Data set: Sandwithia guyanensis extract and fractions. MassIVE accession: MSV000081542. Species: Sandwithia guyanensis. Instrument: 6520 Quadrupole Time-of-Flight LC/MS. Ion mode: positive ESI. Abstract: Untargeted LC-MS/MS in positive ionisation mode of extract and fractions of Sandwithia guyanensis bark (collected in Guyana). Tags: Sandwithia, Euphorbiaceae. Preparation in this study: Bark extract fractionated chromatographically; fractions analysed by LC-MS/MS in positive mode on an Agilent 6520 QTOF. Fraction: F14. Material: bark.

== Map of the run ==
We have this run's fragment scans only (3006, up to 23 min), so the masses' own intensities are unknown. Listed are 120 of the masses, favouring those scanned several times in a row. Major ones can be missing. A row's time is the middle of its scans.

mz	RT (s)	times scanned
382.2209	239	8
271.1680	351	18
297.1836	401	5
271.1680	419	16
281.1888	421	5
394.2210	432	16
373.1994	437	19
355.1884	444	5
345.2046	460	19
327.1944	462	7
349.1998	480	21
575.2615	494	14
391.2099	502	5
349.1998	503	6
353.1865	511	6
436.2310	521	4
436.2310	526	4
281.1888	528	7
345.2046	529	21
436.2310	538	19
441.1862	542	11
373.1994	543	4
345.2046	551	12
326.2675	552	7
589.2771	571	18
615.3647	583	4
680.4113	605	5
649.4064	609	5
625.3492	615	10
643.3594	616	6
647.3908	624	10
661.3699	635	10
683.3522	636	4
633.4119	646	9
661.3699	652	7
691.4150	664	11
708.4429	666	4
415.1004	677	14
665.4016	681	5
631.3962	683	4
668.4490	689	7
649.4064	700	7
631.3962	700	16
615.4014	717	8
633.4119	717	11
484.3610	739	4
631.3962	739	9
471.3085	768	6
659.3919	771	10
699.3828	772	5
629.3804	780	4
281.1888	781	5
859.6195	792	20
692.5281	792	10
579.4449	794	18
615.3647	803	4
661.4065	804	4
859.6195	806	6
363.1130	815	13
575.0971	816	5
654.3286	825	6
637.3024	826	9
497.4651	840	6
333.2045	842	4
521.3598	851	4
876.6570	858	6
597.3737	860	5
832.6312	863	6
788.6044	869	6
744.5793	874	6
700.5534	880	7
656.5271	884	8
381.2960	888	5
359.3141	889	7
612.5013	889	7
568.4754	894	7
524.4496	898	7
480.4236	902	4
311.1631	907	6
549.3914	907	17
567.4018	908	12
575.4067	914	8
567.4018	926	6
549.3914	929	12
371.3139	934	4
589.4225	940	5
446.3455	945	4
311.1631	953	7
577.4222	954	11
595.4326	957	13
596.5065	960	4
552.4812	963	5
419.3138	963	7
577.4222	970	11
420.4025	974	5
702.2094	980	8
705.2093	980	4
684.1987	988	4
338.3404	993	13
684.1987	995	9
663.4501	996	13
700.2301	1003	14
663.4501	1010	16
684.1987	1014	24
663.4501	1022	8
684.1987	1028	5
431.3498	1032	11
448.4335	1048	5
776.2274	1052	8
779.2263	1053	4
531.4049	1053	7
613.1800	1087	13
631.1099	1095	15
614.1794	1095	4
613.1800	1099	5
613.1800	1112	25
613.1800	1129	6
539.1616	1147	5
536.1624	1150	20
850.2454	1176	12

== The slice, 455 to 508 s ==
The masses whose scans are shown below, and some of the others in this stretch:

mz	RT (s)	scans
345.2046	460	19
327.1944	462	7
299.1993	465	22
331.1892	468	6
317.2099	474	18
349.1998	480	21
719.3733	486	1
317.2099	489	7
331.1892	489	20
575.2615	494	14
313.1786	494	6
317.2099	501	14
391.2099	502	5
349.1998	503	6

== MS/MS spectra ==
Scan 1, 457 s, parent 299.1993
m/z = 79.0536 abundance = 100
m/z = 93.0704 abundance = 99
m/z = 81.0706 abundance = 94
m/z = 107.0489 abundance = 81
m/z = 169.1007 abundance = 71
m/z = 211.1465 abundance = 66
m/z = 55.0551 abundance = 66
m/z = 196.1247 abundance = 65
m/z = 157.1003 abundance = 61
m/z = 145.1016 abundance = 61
Composition C20H27O2+; not identified further. Confidence 1.00.

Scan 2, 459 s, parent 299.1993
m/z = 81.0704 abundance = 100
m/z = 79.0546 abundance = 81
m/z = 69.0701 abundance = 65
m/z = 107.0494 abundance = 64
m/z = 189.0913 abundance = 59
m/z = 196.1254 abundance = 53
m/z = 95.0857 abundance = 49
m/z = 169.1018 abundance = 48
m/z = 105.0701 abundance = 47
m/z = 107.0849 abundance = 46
Composition C20H27O2+; not identified further. Confidence 1.00.

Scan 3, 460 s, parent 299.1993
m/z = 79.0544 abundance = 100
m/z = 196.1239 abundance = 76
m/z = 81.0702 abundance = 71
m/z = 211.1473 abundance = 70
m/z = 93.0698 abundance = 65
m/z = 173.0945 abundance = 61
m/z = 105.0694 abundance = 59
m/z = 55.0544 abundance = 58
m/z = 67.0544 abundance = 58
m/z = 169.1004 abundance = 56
Assigned product ions: 81.0702 C6H9+, 79.0544 C6H7+. Composition C20H27O2+; not identified further. Confidence 1.00.

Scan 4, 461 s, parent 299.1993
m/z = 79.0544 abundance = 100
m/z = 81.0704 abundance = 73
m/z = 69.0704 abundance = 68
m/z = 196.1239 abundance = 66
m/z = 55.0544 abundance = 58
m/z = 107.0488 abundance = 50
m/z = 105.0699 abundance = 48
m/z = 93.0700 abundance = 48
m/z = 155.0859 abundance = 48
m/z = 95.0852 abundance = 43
Composition C20H27O2+; not identified further. Confidence 1.00.

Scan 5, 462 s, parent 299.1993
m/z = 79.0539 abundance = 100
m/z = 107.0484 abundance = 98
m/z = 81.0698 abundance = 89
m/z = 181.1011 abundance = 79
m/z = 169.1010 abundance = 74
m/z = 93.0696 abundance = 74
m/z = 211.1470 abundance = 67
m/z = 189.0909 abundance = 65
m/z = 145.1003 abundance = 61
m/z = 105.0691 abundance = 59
Fragment formulas: 181.1011 C14H13+, 107.0484 C7H7O+, 81.0698 C6H9+, 79.0539 C6H7+. Composition C20H27O2+; not identified further. Confidence 1.00.

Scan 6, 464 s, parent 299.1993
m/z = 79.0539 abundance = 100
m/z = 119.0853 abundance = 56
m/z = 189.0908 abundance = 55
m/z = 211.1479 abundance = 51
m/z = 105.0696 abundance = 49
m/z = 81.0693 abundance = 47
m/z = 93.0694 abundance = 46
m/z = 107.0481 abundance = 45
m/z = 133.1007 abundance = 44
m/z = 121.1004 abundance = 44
Composition C20H27O2+; not identified further. Confidence 1.00.
Possible structures for C20H26O2 [M+H]+ (probability):
Norethindrone, C#CC1(O)CCC2C3CCC4=CC(=O)CCC4C3CCC21C 0.12
CC1=CC2=CC=C(C(C)C)C(=O)C3(O)C2=C(CCC3(C)C)C1 0.04
CC1=CC=C2C=C(C(C)C)C(=O)C3(O)C2=C(CCC3(C)C)C1 0.04
none of these 0.80

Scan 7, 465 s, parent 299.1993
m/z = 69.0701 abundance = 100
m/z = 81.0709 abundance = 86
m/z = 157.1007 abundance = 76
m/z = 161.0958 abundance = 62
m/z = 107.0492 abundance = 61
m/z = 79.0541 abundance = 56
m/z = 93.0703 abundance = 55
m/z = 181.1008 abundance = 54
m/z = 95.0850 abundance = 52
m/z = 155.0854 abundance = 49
Composition C20H27O2+; not identified further. Confidence 1.00.

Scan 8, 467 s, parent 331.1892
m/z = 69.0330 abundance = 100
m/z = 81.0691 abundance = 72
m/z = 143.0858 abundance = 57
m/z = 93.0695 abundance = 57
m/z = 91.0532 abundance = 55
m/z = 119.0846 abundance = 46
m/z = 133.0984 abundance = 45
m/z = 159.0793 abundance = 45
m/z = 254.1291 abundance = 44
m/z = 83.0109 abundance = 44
Composition C20H27O4+; not identified further.

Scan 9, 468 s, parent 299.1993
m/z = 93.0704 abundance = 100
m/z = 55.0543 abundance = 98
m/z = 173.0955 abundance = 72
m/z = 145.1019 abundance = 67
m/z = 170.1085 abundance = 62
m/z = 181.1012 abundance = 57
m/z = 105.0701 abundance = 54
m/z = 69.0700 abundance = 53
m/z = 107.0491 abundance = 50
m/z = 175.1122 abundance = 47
Composition C20H27O2+; not identified further. Confidence 1.00.

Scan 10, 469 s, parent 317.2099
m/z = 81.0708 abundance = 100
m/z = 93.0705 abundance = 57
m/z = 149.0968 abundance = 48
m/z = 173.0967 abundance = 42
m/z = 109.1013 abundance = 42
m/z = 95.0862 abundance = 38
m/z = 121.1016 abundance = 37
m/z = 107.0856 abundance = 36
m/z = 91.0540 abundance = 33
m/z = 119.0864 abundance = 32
Peaks explained: 173.0967 C12H13O+, 149.0968 C10H13O+, 93.0705 C7H9+, 81.0708 C6H9+. Ion C20H29O3+, likely [M+H]+ of C20H28O3; structure open. Confidence 0.92.
Possible structures for C20H28O3 [M+H]+ (probability):
C=CC1(C)CC2CCC3C(C)(C(=O)O)CCCC3(C)C2=CC1=O 0.20
hydroxyretinoate, CC(C=CC1=C(C)C(O)CCC1(C)C)=CC=CC(C)=CC(=O)O 0.14
CC(C)c1ccc2c(c1)C(O)CC1C(C)(C(=O)O)CCCC21C 0.05
C=CC1=C(C)C(=O)C=C2C1(O)CCC1C2(C)CCC(O)C1(C)C 0.04
none of these 0.57

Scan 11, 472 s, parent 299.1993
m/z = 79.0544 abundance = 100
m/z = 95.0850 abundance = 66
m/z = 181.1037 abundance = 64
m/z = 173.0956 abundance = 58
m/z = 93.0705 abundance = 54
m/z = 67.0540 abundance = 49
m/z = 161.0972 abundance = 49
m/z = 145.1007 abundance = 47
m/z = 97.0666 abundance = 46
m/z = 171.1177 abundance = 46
Fragments: 173.0956 C12H13O+, 95.0850 C7H11+, 79.0544 C6H7+. Composition C20H27O2+; not identified further. Confidence 0.99.

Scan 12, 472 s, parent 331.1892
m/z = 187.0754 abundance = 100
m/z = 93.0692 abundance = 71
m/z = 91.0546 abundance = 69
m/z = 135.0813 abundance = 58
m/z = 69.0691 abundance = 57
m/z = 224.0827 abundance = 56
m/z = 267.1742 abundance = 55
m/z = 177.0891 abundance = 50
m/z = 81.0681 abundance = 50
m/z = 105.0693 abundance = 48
Assigned product ions: 187.0754 C12H11O2+, 93.0692 C7H9+. Composition C20H27O4+; not identified further. Confidence 0.99.

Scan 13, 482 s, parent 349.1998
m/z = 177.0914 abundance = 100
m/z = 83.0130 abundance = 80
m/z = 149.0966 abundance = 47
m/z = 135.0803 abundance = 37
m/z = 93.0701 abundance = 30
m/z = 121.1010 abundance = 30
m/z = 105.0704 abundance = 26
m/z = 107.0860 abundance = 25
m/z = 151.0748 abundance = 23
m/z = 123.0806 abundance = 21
Ion C20H29O5+, likely [M+H]+ of C20H28O5; structure open. Confidence 0.96.

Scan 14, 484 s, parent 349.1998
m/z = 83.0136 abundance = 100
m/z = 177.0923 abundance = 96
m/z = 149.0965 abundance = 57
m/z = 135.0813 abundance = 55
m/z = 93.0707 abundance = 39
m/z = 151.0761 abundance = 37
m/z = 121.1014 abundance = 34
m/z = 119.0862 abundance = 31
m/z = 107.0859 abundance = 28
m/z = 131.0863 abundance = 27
Ion C20H29O5+, likely [M+H]+ of C20H28O5; structure open. Confidence 0.95.

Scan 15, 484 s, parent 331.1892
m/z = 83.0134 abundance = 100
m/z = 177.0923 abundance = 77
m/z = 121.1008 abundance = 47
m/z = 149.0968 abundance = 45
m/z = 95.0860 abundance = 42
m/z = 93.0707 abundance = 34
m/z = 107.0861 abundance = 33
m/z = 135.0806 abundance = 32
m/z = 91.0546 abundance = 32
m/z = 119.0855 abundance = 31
Assigned product ions: 149.0968 C10H13O+, 121.1008 C9H13+, 83.0134 C4H3O2+. Composition C20H27O4+; not identified further. Confidence 0.99.

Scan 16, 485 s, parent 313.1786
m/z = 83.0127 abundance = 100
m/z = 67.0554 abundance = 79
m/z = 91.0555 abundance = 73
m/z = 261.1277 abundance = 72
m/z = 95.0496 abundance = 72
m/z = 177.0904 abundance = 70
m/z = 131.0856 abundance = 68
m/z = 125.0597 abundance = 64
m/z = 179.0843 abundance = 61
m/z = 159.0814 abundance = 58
Composition C20H25O3+; not identified further. Confidence 0.99.

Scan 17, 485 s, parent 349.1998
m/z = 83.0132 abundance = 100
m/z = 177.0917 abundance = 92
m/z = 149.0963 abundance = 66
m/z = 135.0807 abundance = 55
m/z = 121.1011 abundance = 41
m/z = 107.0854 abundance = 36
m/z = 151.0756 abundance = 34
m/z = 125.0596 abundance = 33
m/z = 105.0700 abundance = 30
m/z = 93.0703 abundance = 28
Ion C20H29O5+, likely [M+H]+ of C20H28O5; structure open. Confidence 0.95.

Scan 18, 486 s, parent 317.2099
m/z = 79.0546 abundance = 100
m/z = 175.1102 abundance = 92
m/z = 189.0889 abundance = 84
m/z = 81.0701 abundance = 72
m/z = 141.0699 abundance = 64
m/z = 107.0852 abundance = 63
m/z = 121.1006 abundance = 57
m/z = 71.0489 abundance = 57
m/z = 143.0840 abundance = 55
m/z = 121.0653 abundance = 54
Composition C20H29O3+; not identified further. Confidence 0.99.

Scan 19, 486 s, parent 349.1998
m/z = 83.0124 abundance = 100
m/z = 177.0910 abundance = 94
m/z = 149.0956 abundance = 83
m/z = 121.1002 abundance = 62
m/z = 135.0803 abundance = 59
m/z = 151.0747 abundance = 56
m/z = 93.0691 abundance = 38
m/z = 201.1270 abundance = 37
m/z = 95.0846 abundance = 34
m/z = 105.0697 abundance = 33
Fragment formulas: 177.0910 C11H13O2+, 83.0124 C4H3O2+. Ion C20H29O5+, likely [M+H]+ of C20H28O5; structure open. Confidence 0.95.

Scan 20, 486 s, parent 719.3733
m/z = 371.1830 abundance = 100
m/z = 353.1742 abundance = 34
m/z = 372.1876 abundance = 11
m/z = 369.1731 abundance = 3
Assigned ions: 371.1830 C20H28NaO5+, 353.1742 C22H25O4+. Best ion formula, uncertain: C40H56NaO10+. Confidence 0.88.

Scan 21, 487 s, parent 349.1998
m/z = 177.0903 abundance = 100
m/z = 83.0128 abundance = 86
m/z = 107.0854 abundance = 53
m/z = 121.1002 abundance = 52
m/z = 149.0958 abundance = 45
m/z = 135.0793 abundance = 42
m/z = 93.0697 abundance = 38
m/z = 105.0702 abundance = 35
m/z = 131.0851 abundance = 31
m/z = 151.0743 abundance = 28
Ion C20H29O5+, likely [M+H]+ of C20H28O5; structure open. Confidence 0.93.

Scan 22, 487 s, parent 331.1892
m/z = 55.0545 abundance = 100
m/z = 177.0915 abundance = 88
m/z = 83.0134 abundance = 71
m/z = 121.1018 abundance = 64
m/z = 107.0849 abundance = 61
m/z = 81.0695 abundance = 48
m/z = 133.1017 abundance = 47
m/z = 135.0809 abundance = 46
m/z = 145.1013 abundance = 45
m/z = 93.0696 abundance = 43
Composition C20H27O4+; not identified further. Confidence 0.99.

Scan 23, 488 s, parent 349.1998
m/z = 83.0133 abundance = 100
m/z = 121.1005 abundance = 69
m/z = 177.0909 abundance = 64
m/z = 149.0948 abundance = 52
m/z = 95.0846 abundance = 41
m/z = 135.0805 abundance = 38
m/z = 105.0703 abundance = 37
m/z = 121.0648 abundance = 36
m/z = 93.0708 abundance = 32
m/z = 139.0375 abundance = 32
Ion C20H29O5+, likely [M+H]+ of C20H28O5; structure open. Confidence 0.91.

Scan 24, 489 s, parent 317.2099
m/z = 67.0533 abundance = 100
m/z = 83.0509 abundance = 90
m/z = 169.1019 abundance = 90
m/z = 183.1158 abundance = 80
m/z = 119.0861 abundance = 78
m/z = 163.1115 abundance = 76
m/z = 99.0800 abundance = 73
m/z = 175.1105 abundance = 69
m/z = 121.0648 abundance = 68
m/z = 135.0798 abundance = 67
Assigned product ions: 169.1019 C13H13+, 119.0861 C9H11+, 67.0533 C5H7+. Composition C20H29O3+; not identified further. Confidence 0.98.
Possible structures for C20H28O3 [M+H]+ (probability):
5,6-epoxyretinoate, CC(C=CC12OC1(C)CCCC2(C)C)=CC=CC(C)=CC(=O)O 0.23
Spongia-13(16),14-dien-19-oic acid, CC1(C(=O)O)CCCC2(C)C1CCC1(C)c3cocc3CCC12 0.16
C=CC1(C)CC=C2C(CCC3C(C)(C(=O)O)CCCC23C)C1=O 0.04
none of these 0.57

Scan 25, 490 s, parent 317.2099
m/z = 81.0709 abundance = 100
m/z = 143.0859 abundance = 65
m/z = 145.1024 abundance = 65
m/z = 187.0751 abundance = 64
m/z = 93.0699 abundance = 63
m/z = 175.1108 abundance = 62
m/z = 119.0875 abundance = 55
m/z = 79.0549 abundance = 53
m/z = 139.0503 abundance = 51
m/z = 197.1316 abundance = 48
Composition C20H29O3+; not identified further. Confidence 0.99.

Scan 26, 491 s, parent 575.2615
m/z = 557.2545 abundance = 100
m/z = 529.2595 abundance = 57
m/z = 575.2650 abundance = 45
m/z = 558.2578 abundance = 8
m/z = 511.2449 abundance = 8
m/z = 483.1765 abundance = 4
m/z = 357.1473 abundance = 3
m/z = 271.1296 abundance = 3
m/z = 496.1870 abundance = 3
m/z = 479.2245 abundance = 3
Precursor loses H2O to 557.2545, CH2O2 to 529.2595. Ion C34H39O8+, likely [M+H]+ of C34H38O8; structure open. Confidence 0.85.

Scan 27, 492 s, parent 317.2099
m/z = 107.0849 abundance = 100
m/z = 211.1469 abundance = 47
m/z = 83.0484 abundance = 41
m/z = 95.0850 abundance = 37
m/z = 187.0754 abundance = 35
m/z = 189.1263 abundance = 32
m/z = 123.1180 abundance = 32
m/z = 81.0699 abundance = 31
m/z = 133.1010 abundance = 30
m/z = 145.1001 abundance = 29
Peaks explained: 187.0754 C12H11O2+, 133.1010 C10H13+, 107.0849 C8H11+, 95.0850 C7H11+, 83.0484 C5H7O+, 81.0699 C6H9+. Composition C20H29O3+; not identified further. Confidence 0.99.
Possible structures for C20H28O3 [M+H]+ (probability):
5,6-epoxyretinoate, CC(C=CC12OC1(C)CCCC2(C)C)=CC=CC(C)=CC(=O)O 0.23
none of these 0.77

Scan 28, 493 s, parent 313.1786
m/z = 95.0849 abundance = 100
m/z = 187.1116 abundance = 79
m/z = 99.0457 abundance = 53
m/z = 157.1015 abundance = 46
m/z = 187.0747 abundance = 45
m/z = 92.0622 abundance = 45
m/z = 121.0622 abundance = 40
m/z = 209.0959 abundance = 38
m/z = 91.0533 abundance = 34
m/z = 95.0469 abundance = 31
Composition C20H25O3+; not identified further. Confidence 0.98.

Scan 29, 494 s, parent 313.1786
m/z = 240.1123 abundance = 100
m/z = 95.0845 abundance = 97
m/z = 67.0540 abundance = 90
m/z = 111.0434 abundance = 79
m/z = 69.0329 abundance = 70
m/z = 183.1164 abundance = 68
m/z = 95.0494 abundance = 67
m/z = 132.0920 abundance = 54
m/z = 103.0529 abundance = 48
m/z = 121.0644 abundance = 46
Composition C20H25O3+; not identified further.

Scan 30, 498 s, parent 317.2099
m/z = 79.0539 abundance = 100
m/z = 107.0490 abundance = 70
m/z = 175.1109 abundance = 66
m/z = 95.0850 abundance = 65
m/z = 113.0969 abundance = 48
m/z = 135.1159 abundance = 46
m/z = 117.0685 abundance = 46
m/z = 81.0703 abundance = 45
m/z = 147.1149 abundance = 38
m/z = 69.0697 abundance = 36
Composition C20H29O3+; not identified further. Confidence 1.00.

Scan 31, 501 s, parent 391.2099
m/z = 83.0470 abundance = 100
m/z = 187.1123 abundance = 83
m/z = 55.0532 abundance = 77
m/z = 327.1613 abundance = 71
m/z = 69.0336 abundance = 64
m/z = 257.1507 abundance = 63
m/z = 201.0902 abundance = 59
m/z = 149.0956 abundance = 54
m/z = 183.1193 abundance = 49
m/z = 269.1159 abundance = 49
Best ion formula, uncertain: C22H31O6+. A better scan would help confirm this. Much of the strong signal is not assigned to this ion.

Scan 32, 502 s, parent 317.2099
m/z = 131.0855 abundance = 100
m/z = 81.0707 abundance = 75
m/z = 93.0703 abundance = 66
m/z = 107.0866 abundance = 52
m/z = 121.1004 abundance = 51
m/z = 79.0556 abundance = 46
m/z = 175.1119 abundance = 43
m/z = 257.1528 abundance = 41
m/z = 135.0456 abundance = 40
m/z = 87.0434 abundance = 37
Assigned ions: 131.0855 C10H11+, 107.0866 C8H11+, 93.0703 C7H9+, 81.0707 C6H9+. Ion C20H29O3+, likely [M+H]+ of C20H28O3; structure open. Confidence 0.92.
Possible structures for C20H28O3 [M+H]+ (probability):
CC(C)c1ccc2c(c1)C(O)CC1C(C)(C(=O)O)CCCC21C 0.15
hydroxyretinoate, CC(C=CC1=C(C)C(O)CCC1(C)C)=CC=CC(C)=CC(=O)O 0.07
5,6-epoxyretinoate, CC(C=CC12OC1(C)CCCC2(C)C)=CC=CC(C)=CC(=O)O 0.05
CC1=CCCC2(C)OC2CCC(C)=CC2OC(=O)C(C)=C2CC1 0.04
none of these 0.69

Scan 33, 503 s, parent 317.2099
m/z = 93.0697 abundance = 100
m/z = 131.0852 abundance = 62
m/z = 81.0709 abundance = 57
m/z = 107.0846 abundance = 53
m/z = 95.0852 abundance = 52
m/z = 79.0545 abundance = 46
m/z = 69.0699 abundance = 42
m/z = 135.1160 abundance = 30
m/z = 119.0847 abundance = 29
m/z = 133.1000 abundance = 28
Assigned product ions: 131.0852 C10H11+, 107.0846 C8H11+, 93.0697 C7H9+. Composition C20H29O3+; not identified further. Confidence 1.00.

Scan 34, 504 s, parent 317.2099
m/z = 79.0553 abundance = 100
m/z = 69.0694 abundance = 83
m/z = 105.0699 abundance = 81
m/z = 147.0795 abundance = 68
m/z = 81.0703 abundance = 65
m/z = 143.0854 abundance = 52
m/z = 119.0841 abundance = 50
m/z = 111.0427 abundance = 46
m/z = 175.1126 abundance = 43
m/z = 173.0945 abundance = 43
Assigned product ions: 79.0553 C6H7+, 69.0694 C5H9+. Composition C20H29O3+; not identified further. Confidence 0.99.

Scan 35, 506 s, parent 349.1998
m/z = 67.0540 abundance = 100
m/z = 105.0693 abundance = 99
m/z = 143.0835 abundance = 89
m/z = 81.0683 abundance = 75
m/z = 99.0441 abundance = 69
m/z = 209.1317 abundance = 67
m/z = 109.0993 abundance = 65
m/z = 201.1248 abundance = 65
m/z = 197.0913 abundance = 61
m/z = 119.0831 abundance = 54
Ion C20H29O5+, likely [M+H]+ of C20H28O5; structure open. Much of the strong signal is not assigned to this ion.

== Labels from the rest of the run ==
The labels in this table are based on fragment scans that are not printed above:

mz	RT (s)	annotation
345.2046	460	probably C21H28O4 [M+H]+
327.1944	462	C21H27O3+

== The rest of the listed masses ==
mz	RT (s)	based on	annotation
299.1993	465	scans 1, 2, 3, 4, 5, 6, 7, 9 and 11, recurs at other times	C20H27O2+ (perhaps background, or a peak's tail)
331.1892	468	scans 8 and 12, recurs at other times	probably C20H27O4+ (perhaps background, or a peak's tail)
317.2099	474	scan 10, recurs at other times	probably C20H28O3 [M+H]+ (perhaps background, or a peak's tail)
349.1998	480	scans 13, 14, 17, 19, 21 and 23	probably C20H28O5 [M+H]+
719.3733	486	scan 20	tentatively C40H56NaO10+
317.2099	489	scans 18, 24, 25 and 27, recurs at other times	C20H29O3+ (perhaps background, or a peak's tail)
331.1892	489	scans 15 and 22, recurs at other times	C20H27O4+ (perhaps background, or a peak's tail)
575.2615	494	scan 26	probably C34H38O8 [M+H]+
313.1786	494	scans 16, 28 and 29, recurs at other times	C20H25O3+ (perhaps background, or a peak's tail)
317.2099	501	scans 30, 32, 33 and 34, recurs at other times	probably C20H28O3 [M+H]+ (perhaps background, or a peak's tail)
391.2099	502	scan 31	tentatively C22H31O6+ (the spectrum may be mixed)
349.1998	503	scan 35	probably C20H28O5 [M+H]+ (the spectrum may be mixed)